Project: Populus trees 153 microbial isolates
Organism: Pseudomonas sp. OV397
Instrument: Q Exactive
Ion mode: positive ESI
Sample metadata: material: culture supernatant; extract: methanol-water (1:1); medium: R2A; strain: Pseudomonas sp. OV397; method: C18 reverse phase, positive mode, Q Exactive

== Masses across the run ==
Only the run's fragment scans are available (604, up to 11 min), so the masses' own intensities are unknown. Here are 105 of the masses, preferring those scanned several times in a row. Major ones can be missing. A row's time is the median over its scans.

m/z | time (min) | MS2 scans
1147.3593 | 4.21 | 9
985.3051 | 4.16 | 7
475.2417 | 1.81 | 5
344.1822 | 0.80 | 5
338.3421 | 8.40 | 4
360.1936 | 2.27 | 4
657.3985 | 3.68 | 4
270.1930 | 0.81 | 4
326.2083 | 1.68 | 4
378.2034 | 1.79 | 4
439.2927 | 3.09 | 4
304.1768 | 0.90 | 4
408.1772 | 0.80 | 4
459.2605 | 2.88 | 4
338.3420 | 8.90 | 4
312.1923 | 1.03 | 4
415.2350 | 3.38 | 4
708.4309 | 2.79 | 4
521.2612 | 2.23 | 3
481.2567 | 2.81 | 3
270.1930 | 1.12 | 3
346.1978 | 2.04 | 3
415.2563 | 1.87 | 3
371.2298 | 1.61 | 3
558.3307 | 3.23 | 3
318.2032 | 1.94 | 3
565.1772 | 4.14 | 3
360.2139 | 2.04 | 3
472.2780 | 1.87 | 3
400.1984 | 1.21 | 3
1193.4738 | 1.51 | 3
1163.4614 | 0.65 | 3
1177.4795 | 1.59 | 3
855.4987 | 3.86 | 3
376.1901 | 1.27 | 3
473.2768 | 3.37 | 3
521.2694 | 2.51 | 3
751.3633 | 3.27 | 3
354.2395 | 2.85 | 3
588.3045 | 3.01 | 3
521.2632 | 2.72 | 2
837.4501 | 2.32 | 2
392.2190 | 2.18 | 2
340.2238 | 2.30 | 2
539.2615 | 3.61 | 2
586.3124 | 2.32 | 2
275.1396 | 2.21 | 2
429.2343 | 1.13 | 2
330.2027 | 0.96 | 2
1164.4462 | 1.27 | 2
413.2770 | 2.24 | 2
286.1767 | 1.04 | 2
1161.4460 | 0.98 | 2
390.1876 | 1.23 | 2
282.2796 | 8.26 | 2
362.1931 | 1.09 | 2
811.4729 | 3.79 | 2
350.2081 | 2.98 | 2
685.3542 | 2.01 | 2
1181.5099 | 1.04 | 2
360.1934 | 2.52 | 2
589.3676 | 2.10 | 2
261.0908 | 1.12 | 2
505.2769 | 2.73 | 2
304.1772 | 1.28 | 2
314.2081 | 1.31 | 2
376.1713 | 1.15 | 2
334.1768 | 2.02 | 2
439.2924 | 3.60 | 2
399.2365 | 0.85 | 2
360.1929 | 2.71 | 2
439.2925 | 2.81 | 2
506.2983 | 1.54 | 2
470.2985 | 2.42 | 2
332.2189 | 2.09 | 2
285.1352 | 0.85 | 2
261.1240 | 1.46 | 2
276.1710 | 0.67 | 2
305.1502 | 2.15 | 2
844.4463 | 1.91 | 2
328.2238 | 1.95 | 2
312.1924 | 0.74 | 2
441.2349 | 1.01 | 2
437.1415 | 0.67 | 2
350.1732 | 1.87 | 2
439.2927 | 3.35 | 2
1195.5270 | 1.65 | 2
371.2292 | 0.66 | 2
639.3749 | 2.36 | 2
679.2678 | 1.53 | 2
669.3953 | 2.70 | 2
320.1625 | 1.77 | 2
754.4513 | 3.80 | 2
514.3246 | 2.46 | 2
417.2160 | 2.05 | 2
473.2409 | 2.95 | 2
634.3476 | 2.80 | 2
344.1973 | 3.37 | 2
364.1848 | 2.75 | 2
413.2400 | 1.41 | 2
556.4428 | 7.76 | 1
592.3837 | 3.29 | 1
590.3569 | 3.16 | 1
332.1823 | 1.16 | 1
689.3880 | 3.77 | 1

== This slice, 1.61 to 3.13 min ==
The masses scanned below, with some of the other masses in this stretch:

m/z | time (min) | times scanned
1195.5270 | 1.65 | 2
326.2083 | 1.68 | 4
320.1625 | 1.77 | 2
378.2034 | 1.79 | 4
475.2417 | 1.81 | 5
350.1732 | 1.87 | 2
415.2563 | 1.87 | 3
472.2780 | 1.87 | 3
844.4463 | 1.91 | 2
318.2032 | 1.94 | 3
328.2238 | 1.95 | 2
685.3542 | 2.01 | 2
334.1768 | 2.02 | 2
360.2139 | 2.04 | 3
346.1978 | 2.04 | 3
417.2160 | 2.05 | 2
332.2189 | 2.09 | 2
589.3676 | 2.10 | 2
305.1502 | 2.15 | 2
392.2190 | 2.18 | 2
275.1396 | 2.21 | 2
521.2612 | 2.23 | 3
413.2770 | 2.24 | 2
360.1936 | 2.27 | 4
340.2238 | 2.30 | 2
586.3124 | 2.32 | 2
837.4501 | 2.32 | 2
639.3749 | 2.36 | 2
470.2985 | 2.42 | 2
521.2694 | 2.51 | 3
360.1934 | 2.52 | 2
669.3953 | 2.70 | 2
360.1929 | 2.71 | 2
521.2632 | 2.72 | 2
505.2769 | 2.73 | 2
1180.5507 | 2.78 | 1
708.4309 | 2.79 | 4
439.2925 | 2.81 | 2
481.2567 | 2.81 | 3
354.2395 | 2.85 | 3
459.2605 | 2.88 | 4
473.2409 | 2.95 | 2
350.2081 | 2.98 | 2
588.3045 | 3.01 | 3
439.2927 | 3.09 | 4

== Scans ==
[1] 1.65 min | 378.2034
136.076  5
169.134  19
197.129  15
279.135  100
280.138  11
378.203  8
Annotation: Tentatively Val-Pro-Tyr, CC(C)C(N)C(=O)N1CCCC1C(=O)NC(Cc1ccc(O)cc1)C(=O)O or a related isomer (C19H27N3O5, [M+H]+). Class: Carboxylic acids and derivatives.
Peak assignments:
- 136.076 = C8H10NO+
- 169.134 = C9H17N2O+
- 197.129 = C10H17N2O2+
- 279.135 = C14H19N2O4+ (C5H9NO lost)
- 378.203 = precursor

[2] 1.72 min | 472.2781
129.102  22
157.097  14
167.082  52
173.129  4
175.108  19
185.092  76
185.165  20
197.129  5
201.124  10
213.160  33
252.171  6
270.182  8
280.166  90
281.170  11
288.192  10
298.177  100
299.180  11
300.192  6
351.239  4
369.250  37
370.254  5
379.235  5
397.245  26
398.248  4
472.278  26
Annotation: C21H38N5O7+; most likely C21H37N5O7 as [M+H]+. No structure assigned.
Peak assignments:
- 157.097 = C7H13N2O2+
- 167.082 = C8H11N2O2+
- 173.129 = C8H17N2O2+
- 175.108 = C7H15N2O3+
- 185.092 = C8H13N2O3+
- 185.165 = C10H21N2O+
- 197.129 = C10H17N2O2+
- 201.124 = C9H17N2O3+
- 213.160 = C11H21N2O2+
- 252.171 = C13H22N3O2+
- 270.182 = C13H24N3O3+
- 280.166 = C14H22N3O3+
- 288.192 = C13H26N3O4+
- 298.177 = C14H24N3O4+
- 300.192 = C14H26N3O4+
- 369.250 = C18H33N4O4+
- 379.235 = C19H31N4O4+ (C2H7NO3 lost)
- 397.245 = C19H33N4O5+ (C2H5NO2 lost)
- 472.278 = precursor

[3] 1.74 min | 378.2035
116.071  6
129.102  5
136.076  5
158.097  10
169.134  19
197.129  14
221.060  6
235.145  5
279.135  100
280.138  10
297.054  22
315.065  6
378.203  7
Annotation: Tentatively Val-Pro-Tyr, CC(C)C(N)C(=O)N1CCCC1C(=O)NC(Cc1ccc(O)cc1)C(=O)O or a related isomer (C19H27N3O5, [M+H]+).
Peak assignments:
- 116.071 = C5H10NO2+
- 136.076 = C8H10NO+
- 158.097 = C11H12N+
- 169.134 = C9H17N2O+
- 197.129 = C10H17N2O2+
- 235.145 = C13H19N2O2+
- 279.135 = C14H19N2O4+ (C5H9NO lost)
- 378.203 = precursor

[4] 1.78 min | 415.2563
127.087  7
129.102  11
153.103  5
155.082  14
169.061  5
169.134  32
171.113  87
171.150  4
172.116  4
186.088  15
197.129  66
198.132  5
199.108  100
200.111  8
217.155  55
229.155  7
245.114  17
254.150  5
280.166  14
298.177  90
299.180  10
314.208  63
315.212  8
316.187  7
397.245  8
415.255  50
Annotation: C19H35N4O6+; most likely C19H34N4O6 as [M+H]+. No structure assigned. Class: Polypeptides.
Structure candidates for C19H34N4O6 [M+H]+, most likely first:
- 18% CC(C)C(NC(=O)C(NC(=O)C1CCCN1C(=O)C(N)C(C)O)C(C)C)C(=O)O (in silico)
- 82% not listed
Peak assignments:
- 127.087 = C6H11N2O+
- 153.103 = C8H13N2O+
- 155.082 = C7H11N2O2+
- 169.061 = C7H9N2O3+
- 169.134 = C9H17N2O+
- 171.113 = C8H15N2O2+
- 171.150 = C9H19N2O+
- 186.088 = C7H12N3O3+
- 197.129 = C10H17N2O2+
- 199.108 = C9H15N2O3+
- 217.155 = C10H21N2O3+
- 229.155 = C11H21N2O3+
- 245.114 = C10H17N2O5+
- 254.150 = C12H20N3O3+
- 280.166 = C14H22N3O3+
- 298.177 = C14H24N3O4+
- 314.208 = C15H28N3O4+
- 316.187 = C14H26N3O5+ (C5H9NO lost)
- 397.245 = C19H33N4O5+ (H2O lost)
- 415.255 = precursor

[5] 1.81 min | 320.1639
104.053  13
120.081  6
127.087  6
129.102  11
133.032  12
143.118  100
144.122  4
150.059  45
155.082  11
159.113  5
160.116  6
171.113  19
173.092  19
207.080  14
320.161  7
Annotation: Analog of Leu-met (CSCCC(NC(=O)C(N)CC(C)C)C(=O)O); mass difference +57.0215, +C2H3NO. Ion C13H26N3O4S+, neutral C13H25N3O4S. The link is tentative.
Peak assignments:
- 104.053 = C4H10NS+
- 127.087 = C6H11N2O+
- 133.032 = C5H9O2S+
- 143.118 = C7H15N2O+
- 150.059 = C5H12NO2S+
- 173.092 = C7H13N2O3+
- 207.080 = C7H15N2O3S+
- 320.161 = precursor

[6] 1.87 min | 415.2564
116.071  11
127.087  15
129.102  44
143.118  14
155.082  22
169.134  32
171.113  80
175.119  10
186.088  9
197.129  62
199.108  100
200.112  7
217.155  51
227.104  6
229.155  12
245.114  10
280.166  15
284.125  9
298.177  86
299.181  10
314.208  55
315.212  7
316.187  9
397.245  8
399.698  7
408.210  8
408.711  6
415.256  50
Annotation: C19H35N4O6+; most likely C19H34N4O6 as [M+H]+. No structure assigned. Class: Polypeptides.
Peak assignments:
- 116.071 = C5H10NO2+
- 127.087 = C6H11N2O+
- 143.118 = C7H15N2O+
- 155.082 = C7H11N2O2+
- 169.134 = C9H17N2O+
- 171.113 = C8H15N2O2+
- 175.119 = C6H15N4O2+
- 186.088 = C7H12N3O3+
- 197.129 = C10H17N2O2+
- 199.108 = C9H15N2O3+
- 217.155 = C10H21N2O3+
- 227.104 = C10H15N2O4+
- 229.155 = C11H21N2O3+
- 245.114 = C10H17N2O5+
- 280.166 = C14H22N3O3+
- 284.125 = C12H18N3O5+
- 298.177 = C14H24N3O4+
- 314.208 = C15H28N3O4+
- 316.187 = C14H26N3O5+ (C5H9NO lost)
- 397.245 = C19H33N4O5+ (H2O lost)
- 415.256 = precursor

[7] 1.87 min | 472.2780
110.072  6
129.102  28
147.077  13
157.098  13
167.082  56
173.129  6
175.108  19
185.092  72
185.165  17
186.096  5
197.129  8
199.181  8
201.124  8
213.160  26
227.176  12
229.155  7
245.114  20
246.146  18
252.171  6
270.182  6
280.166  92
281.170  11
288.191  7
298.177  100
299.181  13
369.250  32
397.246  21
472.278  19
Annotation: C21H38N5O7+; most likely C21H37N5O7 as [M+H]+. No structure assigned.
Peak assignments:
- 110.072 = C5H8N3+
- 147.077 = C5H11N2O3+
- 157.098 = C7H13N2O2+
- 167.082 = C8H11N2O2+
- 173.129 = C8H17N2O2+
- 175.108 = C7H15N2O3+
- 185.092 = C8H13N2O3+
- 185.165 = C10H21N2O+
- 197.129 = C10H17N2O2+
- 199.181 = C11H23N2O+
- 201.124 = C9H17N2O3+
- 213.160 = C11H21N2O2+
- 227.176 = C12H23N2O2+
- 229.155 = C11H21N2O3+
- 245.114 = C10H17N2O5+
- 246.146 = C10H20N3O4+
- 252.171 = C13H22N3O2+
- 270.182 = C13H24N3O3+
- 280.166 = C14H22N3O3+
- 288.191 = C13H26N3O4+
- 298.177 = C14H24N3O4+
- 369.250 = C18H33N4O4+
- 397.246 = C19H33N4O5+ (C2H5NO2 lost)
- 472.278 = precursor

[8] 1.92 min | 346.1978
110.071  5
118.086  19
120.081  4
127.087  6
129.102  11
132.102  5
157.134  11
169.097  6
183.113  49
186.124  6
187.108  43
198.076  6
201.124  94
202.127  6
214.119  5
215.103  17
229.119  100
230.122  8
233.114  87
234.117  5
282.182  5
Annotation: C15H28N3O6+; most likely C15H27N3O6 as [M+H]+. No structure assigned.
Peak assignments:
- 110.071 = C5H8N3+
- 118.086 = C5H12NO2+
- 127.087 = C6H11N2O+
- 132.102 = C6H14NO2+
- 157.134 = C8H17N2O+
- 169.097 = C8H13N2O2+
- 183.113 = C9H15N2O2+
- 186.124 = C8H16N3O2+
- 187.108 = C8H15N2O3+
- 198.076 = C9H12NO4+
- 201.124 = C9H17N2O3+
- 214.119 = C9H16N3O3+
- 215.103 = C9H15N2O4+
- 229.119 = C10H17N2O4+
- 233.114 = C9H17N2O5+
- 282.182 = C14H24N3O3+ (CH2O2 + H2O lost)

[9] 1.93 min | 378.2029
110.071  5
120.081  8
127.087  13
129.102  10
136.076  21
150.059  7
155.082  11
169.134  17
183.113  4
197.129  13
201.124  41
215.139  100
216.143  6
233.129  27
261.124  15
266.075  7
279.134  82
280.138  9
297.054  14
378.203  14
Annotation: C19H28N3O5+; most likely C19H27N3O5 as [M+H]+. No structure assigned.
Peak assignments:
- 110.071 = C5H8N3+
- 127.087 = C6H11N2O+
- 136.076 = C8H10NO+
- 155.082 = C7H11N2O2+
- 169.134 = C9H17N2O+
- 183.113 = C9H15N2O2+
- 197.129 = C10H17N2O2+
- 201.124 = C9H17N2O3+
- 215.139 = C10H19N2O3+
- 233.129 = C13H17N2O2+
- 261.124 = C14H17N2O3+
- 279.134 = C14H19N2O4+ (C5H9NO lost)
- 378.203 = precursor

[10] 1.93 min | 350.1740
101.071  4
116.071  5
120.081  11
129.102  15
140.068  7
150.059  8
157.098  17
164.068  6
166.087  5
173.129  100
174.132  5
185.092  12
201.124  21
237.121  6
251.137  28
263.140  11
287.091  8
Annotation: C14H28N3O5S+; most likely C14H27N3O5S as [M+H]+. No structure assigned. Class: Carboxylic acids and derivatives.
Peak assignments:
- 101.071 = C4H9N2O+
- 116.071 = C5H10NO2+
- 150.059 = C5H12NO2S+
- 157.098 = C7H13N2O2+
- 166.087 = C9H12NO2+
- 173.129 = C8H17N2O2+
- 185.092 = C8H13N2O3+
- 201.124 = C9H17N2O3+
- 263.140 = C14H19N2O3+

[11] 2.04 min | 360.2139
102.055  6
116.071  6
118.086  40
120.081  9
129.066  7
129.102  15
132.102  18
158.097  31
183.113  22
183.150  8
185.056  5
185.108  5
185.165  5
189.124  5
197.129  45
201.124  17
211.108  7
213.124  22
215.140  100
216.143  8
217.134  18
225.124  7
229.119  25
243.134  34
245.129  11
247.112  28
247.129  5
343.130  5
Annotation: C16H30N3O6+; most likely C16H29N3O6 as [M+H]+. No structure assigned.
Peak assignments:
- 102.055 = C4H8NO2+
- 116.071 = C5H10NO2+
- 118.086 = C5H12NO2+
- 129.066 = C5H9N2O2+
- 132.102 = C6H14NO2+
- 158.097 = C11H12N+
- 183.113 = C9H15N2O2+
- 183.150 = C10H19N2O+
- 185.056 = C7H9N2O4+
- 185.108 = C12H13N2+
- 185.165 = C10H21N2O+
- 189.124 = C8H17N2O3+
- 197.129 = C10H17N2O2+
- 201.124 = C9H17N2O3+
- 211.108 = C10H15N2O3+
- 213.124 = C10H17N2O3+
- 215.140 = C10H19N2O3+
- 217.134 = C13H17N2O+
- 225.124 = C11H17N2O3+
- 229.119 = C10H17N2O4+
- 243.134 = C11H19N2O4+
- 245.129 = C14H17N2O2+
- 247.129 = C10H19N2O5+

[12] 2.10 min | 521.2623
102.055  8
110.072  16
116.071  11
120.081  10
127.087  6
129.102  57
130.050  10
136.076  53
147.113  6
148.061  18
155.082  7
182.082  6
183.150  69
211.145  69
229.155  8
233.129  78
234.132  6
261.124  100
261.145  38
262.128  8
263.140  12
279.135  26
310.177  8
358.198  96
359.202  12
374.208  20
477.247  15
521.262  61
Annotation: C25H37N4O8+; most likely C25H36N4O8 as [M+H]+. No structure assigned.
Peak assignments:
- 102.055 = C4H8NO2+
- 110.072 = C5H8N3+
- 116.071 = C5H10NO2+
- 127.087 = C6H11N2O+
- 130.050 = C5H8NO3+
- 136.076 = C8H10NO+
- 147.113 = C6H15N2O2+
- 148.061 = C5H10NO4+
- 155.082 = C7H11N2O2+
- 182.082 = C9H12NO3+
- 183.150 = C10H19N2O+
- 211.145 = C11H19N2O2+
- 229.155 = C11H21N2O3+
- 233.129 = C13H17N2O2+
- 261.124 = C14H17N2O3+
- 261.145 = C11H21N2O5+
- 263.140 = C14H19N2O3+
- 279.135 = C14H19N2O4+
- 310.177 = C15H24N3O4+
- 358.198 = C16H28N3O6+
- 374.208 = C20H28N3O4+
- 477.247 = C24H35N3O7+•
- 521.262 = precursor

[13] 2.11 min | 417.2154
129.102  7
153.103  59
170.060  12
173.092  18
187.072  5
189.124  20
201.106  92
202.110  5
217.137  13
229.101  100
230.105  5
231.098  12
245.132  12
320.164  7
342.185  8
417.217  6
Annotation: C18H33N4O5S+; most likely C18H32N4O5S as [M+H]+. No structure assigned.
Peak assignments:
- 153.103 = C8H13N2O+
- 173.092 = C7H13N2O3+
- 187.072 = C7H11N2O4+
- 189.124 = C8H17N2O3+
- 201.106 = C9H17N2OS+
- 217.137 = C10H21N2OS+
- 231.098 = C9H15N2O5+
- 245.132 = C11H21N2O2S+
- 320.164 = C13H26N3O4S+ (C5H7NO lost)
- 342.185 = C16H28N3O3S+ (C2H5NO2 lost)
- 417.217 = precursor

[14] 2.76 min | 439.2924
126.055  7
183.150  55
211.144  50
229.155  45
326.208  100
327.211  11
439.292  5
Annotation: C22H39N4O5+; most likely C22H38N4O5 as [M+H]+. No structure assigned. Class: Polypeptides.
Structure candidates for C22H38N4O5 [M+H]+, most likely first:
- 9% CC(C)CC(N)C(=O)N1CCCC1C(=O)N1CCCC1C(=O)NC(CC(C)C)C(=O)O
- 7% CCC(C)C(N)C(=O)N1CCCC1C(=O)N1CCCC1C(=O)NC(CC(C)C)C(=O)O (in silico)
- 4% CCC(C)C(NC(=O)C1CCCN1C(=O)C1CCCN1C(=O)C(N)CC(C)C)C(=O)O (in silico)
- 4% CCC(C)C(N)C(=O)N1CCCC1C(=O)N1CCCC1C(=O)NC(C(=O)O)C(C)CC (in silico)
- 76% not listed
Peak assignments:
- 126.055 = C6H8NO2+
- 183.150 = C10H19N2O+
- 211.144 = C11H19N2O2+
- 229.155 = C11H21N2O3+
- 326.208 = C16H28N3O4+
- 439.292 = precursor

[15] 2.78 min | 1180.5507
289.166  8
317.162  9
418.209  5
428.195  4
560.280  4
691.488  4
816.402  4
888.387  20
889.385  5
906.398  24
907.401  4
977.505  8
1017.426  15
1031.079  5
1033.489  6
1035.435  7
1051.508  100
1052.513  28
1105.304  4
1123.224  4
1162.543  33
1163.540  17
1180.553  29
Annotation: Losses from the precursor: H2O to 1162.543, C5H7NO3 to 1051.508. No confident formula. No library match.

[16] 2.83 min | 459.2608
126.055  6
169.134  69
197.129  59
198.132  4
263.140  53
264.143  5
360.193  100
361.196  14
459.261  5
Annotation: C24H35N4O5+; most likely C24H34N4O5 as [M+H]+. No structure assigned. Class: Polypeptides.
Structure candidates for C24H34N4O5 [M+H]+, most likely first:
- 23% CC(C)C(N)C(=O)N1CCCC1C(=O)N1CCCC1C(=O)NC(Cc1ccccc1)C(=O)O (in silico)
- 77% not listed
Peak assignments:
- 126.055 = C6H8NO2+
- 169.134 = C9H17N2O+
- 197.129 = C10H17N2O2+
- 263.140 = C14H19N2O3+
- 360.193 = C19H26N3O4+ (C5H9NO lost)
- 459.261 = precursor

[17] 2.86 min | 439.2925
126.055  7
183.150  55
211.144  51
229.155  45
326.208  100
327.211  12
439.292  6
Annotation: C22H39N4O5+; most likely C22H38N4O5 as [M+H]+. No structure assigned.
Structure candidates for C22H38N4O5 [M+H]+, most likely first:
- 9% CC(C)CC(N)C(=O)N1CCCC1C(=O)N1CCCC1C(=O)NC(CC(C)C)C(=O)O
- 7% CCC(C)C(N)C(=O)N1CCCC1C(=O)N1CCCC1C(=O)NC(CC(C)C)C(=O)O (in silico)
- 4% CCC(C)C(NC(=O)C1CCCN1C(=O)C1CCCN1C(=O)C(N)CC(C)C)C(=O)O (in silico)
- 4% CCC(C)C(N)C(=O)N1CCCC1C(=O)N1CCCC1C(=O)NC(C(=O)O)C(C)CC (in silico)
- 76% not listed
Peak assignments:
- 126.055 = C6H8NO2+
- 183.150 = C10H19N2O+
- 211.144 = C11H19N2O2+
- 229.155 = C11H21N2O3+
- 326.208 = C16H28N3O4+
- 439.292 = precursor

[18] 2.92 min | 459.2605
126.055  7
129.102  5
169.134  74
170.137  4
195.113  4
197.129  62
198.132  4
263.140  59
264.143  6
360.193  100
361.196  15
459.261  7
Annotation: C24H35N4O5+; most likely C24H34N4O5 as [M+H]+. No structure assigned. Class: Polypeptides.
Structure candidates for C24H34N4O5 [M+H]+, most likely first:
- 23% CC(C)C(N)C(=O)N1CCCC1C(=O)N1CCCC1C(=O)NC(Cc1ccccc1)C(=O)O (in silico)
- 77% not listed
Peak assignments:
- 126.055 = C6H8NO2+
- 169.134 = C9H17N2O+
- 195.113 = C10H15N2O2+
- 197.129 = C10H17N2O2+
- 263.140 = C14H19N2O3+
- 360.193 = C19H26N3O4+ (C5H9NO lost)
- 459.261 = precursor

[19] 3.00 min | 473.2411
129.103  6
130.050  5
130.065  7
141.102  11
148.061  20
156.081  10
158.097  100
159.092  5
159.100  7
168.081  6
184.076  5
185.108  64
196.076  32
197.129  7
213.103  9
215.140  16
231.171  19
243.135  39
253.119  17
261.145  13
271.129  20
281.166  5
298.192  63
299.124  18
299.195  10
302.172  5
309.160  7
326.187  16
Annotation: C24H33N4O6+; most likely C24H32N4O6 as [M+H]+. No structure assigned.
Peak assignments:
- 130.050 = C5H8NO3+
- 130.065 = C9H8N+
- 141.102 = C7H13N2O+
- 148.061 = C5H10NO4+
- 156.081 = C11H10N+
- 158.097 = C11H12N+
- 159.092 = C10H11N2+
- 168.081 = C12H10N+
- 184.076 = C12H10NO+
- 185.108 = C12H13N2+
- 196.076 = C13H10NO+
- 197.129 = C10H17N2O2+
- 213.103 = C13H13N2O+
- 215.140 = C10H19N2O3+
- 231.171 = C11H23N2O3+
- 243.135 = C11H19N2O4+
- 253.119 = C12H17N2O4+
- 261.145 = C11H21N2O5+
- 271.129 = C12H19N2O5+
- 281.166 = C18H21N2O+
- 298.192 = C18H24N3O+
- 299.124 = C13H19N2O6+
- 302.172 = C13H24N3O5+
- 309.160 = C19H21N2O2+
- 326.187 = C19H24N3O2+

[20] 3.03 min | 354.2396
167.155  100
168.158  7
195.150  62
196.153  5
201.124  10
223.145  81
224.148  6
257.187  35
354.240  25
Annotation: C18H32N3O4+; most likely C18H31N3O4 as [M+H]+. No structure assigned. Class: Carboxylic acids and derivatives.
Peak assignments:
- 167.155 = C10H19N2+
- 195.150 = C11H19N2O+
- 201.124 = C9H17N2O3+
- 223.145 = C12H19N2O2+
- 257.187 = C13H25N2O3+ (C5H7NO lost)
- 354.240 = precursor

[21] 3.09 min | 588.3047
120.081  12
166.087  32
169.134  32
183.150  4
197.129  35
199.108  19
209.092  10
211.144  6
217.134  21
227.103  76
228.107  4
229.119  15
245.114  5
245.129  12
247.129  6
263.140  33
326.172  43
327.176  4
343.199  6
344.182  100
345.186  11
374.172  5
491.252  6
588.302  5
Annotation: C29H42N5O8+; most likely C29H41N5O8 as [M+H]+. No structure assigned. Class: Polypeptides.
Peak assignments:
- 166.087 = C9H12NO2+
- 169.134 = C9H17N2O+
- 183.150 = C10H19N2O+
- 197.129 = C10H17N2O2+
- 199.108 = C9H15N2O3+
- 209.092 = C10H13N2O3+
- 211.144 = C11H19N2O2+
- 217.134 = C13H17N2O+
- 227.103 = C10H15N2O4+
- 229.119 = C10H17N2O4+
- 245.114 = C10H17N2O5+
- 245.129 = C14H17N2O2+
- 247.129 = C10H19N2O5+
- 263.140 = C14H19N2O3+
- 326.172 = C15H24N3O5+
- 343.199 = C15H27N4O5+
- 344.182 = C15H26N3O6+
- 374.172 = C19H24N3O5+
- 588.302 = precursor

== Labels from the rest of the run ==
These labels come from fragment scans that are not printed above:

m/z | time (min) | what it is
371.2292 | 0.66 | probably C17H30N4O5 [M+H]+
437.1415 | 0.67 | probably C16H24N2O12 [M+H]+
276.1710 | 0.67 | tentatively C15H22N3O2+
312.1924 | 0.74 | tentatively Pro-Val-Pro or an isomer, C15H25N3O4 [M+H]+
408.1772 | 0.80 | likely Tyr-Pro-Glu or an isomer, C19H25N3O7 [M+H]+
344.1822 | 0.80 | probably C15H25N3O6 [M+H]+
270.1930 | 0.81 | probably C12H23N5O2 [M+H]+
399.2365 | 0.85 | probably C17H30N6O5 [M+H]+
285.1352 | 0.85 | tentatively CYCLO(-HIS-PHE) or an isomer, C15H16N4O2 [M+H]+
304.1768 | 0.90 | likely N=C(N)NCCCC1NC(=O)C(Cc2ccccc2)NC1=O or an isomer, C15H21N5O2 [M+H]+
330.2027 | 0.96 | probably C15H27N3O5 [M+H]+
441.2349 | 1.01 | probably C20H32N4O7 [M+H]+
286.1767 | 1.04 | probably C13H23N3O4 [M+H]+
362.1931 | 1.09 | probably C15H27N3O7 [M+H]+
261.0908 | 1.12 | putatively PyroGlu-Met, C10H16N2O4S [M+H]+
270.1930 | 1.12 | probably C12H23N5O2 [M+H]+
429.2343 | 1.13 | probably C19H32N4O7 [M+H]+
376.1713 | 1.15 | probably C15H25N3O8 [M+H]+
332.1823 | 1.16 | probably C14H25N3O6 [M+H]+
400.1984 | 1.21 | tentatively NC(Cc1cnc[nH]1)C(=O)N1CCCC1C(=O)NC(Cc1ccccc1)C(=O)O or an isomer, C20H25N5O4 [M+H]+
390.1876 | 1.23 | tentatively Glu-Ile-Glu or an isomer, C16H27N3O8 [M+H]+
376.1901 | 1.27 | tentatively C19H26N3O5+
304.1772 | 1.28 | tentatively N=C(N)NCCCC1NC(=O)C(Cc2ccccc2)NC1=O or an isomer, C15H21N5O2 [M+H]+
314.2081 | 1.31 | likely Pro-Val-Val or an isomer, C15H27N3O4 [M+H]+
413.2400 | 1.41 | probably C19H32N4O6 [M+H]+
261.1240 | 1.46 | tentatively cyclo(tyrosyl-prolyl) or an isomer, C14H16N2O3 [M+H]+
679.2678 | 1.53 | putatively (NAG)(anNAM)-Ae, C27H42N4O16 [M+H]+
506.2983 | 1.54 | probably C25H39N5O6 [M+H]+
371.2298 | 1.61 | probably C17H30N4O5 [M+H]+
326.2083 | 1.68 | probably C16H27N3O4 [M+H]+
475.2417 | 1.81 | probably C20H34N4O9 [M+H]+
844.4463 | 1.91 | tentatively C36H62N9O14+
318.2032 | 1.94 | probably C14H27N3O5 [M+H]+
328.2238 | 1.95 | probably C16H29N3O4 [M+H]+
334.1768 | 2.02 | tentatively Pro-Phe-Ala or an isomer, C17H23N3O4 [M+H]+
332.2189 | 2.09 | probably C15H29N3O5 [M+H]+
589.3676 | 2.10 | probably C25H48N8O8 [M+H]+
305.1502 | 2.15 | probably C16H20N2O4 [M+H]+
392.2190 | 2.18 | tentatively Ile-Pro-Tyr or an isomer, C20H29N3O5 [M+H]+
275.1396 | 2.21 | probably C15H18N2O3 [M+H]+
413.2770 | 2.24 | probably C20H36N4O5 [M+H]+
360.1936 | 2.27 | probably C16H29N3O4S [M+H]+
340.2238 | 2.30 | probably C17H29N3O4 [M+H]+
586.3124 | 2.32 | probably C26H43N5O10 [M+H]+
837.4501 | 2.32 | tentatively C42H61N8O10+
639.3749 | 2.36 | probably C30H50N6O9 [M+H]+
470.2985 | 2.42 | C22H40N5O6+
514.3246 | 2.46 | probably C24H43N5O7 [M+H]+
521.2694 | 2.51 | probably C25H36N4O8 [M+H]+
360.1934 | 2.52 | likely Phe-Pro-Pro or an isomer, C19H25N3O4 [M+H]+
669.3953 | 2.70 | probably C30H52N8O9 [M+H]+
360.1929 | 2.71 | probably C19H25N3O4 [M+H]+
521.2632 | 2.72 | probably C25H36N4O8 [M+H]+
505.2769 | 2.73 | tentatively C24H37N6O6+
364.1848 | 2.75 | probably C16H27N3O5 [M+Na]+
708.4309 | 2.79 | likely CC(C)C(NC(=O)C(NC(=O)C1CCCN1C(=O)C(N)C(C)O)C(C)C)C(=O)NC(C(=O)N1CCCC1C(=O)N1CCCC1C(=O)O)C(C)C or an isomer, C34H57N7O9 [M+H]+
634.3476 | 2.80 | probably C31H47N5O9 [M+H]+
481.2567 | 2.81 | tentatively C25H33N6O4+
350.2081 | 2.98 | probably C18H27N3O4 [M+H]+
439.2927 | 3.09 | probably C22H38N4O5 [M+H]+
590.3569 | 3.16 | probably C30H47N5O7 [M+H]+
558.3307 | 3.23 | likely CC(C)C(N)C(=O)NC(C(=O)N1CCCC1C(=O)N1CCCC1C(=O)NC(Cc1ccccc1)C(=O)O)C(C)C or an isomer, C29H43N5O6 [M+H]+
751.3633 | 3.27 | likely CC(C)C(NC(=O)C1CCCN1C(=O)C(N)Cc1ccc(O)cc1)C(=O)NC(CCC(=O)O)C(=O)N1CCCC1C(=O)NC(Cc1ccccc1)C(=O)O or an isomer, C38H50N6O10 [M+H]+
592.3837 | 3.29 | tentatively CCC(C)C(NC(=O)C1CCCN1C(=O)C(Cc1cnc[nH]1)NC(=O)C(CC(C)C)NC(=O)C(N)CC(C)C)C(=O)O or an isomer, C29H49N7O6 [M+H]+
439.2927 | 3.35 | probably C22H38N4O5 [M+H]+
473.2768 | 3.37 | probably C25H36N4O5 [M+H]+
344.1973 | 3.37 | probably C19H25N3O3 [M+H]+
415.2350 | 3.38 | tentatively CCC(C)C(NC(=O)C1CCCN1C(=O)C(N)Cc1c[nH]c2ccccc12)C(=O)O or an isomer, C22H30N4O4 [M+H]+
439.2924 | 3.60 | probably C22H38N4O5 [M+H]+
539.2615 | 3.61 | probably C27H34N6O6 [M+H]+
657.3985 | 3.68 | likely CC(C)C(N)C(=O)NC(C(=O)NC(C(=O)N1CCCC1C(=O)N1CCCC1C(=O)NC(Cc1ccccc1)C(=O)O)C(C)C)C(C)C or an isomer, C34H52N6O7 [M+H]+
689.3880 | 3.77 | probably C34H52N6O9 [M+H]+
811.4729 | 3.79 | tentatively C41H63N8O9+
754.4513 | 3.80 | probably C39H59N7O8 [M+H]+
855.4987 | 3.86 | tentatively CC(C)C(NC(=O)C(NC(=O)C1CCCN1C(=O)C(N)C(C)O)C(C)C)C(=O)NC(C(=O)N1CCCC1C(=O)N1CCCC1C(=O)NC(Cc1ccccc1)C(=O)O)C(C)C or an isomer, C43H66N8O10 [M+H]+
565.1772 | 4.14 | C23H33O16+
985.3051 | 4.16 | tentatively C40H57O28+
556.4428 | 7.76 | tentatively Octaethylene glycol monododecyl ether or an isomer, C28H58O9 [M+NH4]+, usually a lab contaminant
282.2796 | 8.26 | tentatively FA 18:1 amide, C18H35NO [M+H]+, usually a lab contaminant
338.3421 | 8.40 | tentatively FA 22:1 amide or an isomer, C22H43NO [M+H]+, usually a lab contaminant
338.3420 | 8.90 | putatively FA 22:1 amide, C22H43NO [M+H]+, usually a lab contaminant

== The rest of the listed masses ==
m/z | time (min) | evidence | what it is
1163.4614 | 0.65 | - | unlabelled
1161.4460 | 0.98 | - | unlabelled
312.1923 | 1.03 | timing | probably [M+H-H2O]+ of the molecule that gives 330.2027 (C15H27N3O5)
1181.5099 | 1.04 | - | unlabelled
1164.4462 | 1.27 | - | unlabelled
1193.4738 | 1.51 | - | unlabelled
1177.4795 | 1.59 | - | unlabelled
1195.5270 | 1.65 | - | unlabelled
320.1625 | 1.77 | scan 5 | C13H26N3O4S+
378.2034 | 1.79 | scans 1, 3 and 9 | tentatively Val-Pro-Tyr or an isomer, C19H27N3O5 [M+H]+
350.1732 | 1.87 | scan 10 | probably C14H27N3O5S [M+H]+
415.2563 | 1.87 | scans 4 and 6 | probably C19H34N4O6 [M+H]+
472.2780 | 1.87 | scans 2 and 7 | probably C21H37N5O7 [M+H]+
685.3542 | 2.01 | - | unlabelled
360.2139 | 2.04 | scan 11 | probably C16H29N3O6 [M+H]+
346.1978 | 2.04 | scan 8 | probably C15H27N3O6 [M+H]+
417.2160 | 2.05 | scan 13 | probably C18H32N4O5S [M+H]+
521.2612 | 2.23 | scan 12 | probably C25H36N4O8 [M+H]+
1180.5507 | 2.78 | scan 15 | unlabelled
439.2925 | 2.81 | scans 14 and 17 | probably C22H38N4O5 [M+H]+
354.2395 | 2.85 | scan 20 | probably C18H31N3O4 [M+H]+
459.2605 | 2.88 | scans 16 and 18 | probably C24H34N4O5 [M+H]+
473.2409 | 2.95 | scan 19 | probably C24H32N4O6 [M+H]+
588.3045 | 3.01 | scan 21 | probably C29H41N5O8 [M+H]+
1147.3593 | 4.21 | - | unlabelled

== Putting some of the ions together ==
- At 0.96 min, 2 masses probably come from one molecule, C15H27N3O5: 330.2027 [M+H]+ and 312.1923 [M+H-H2O]+.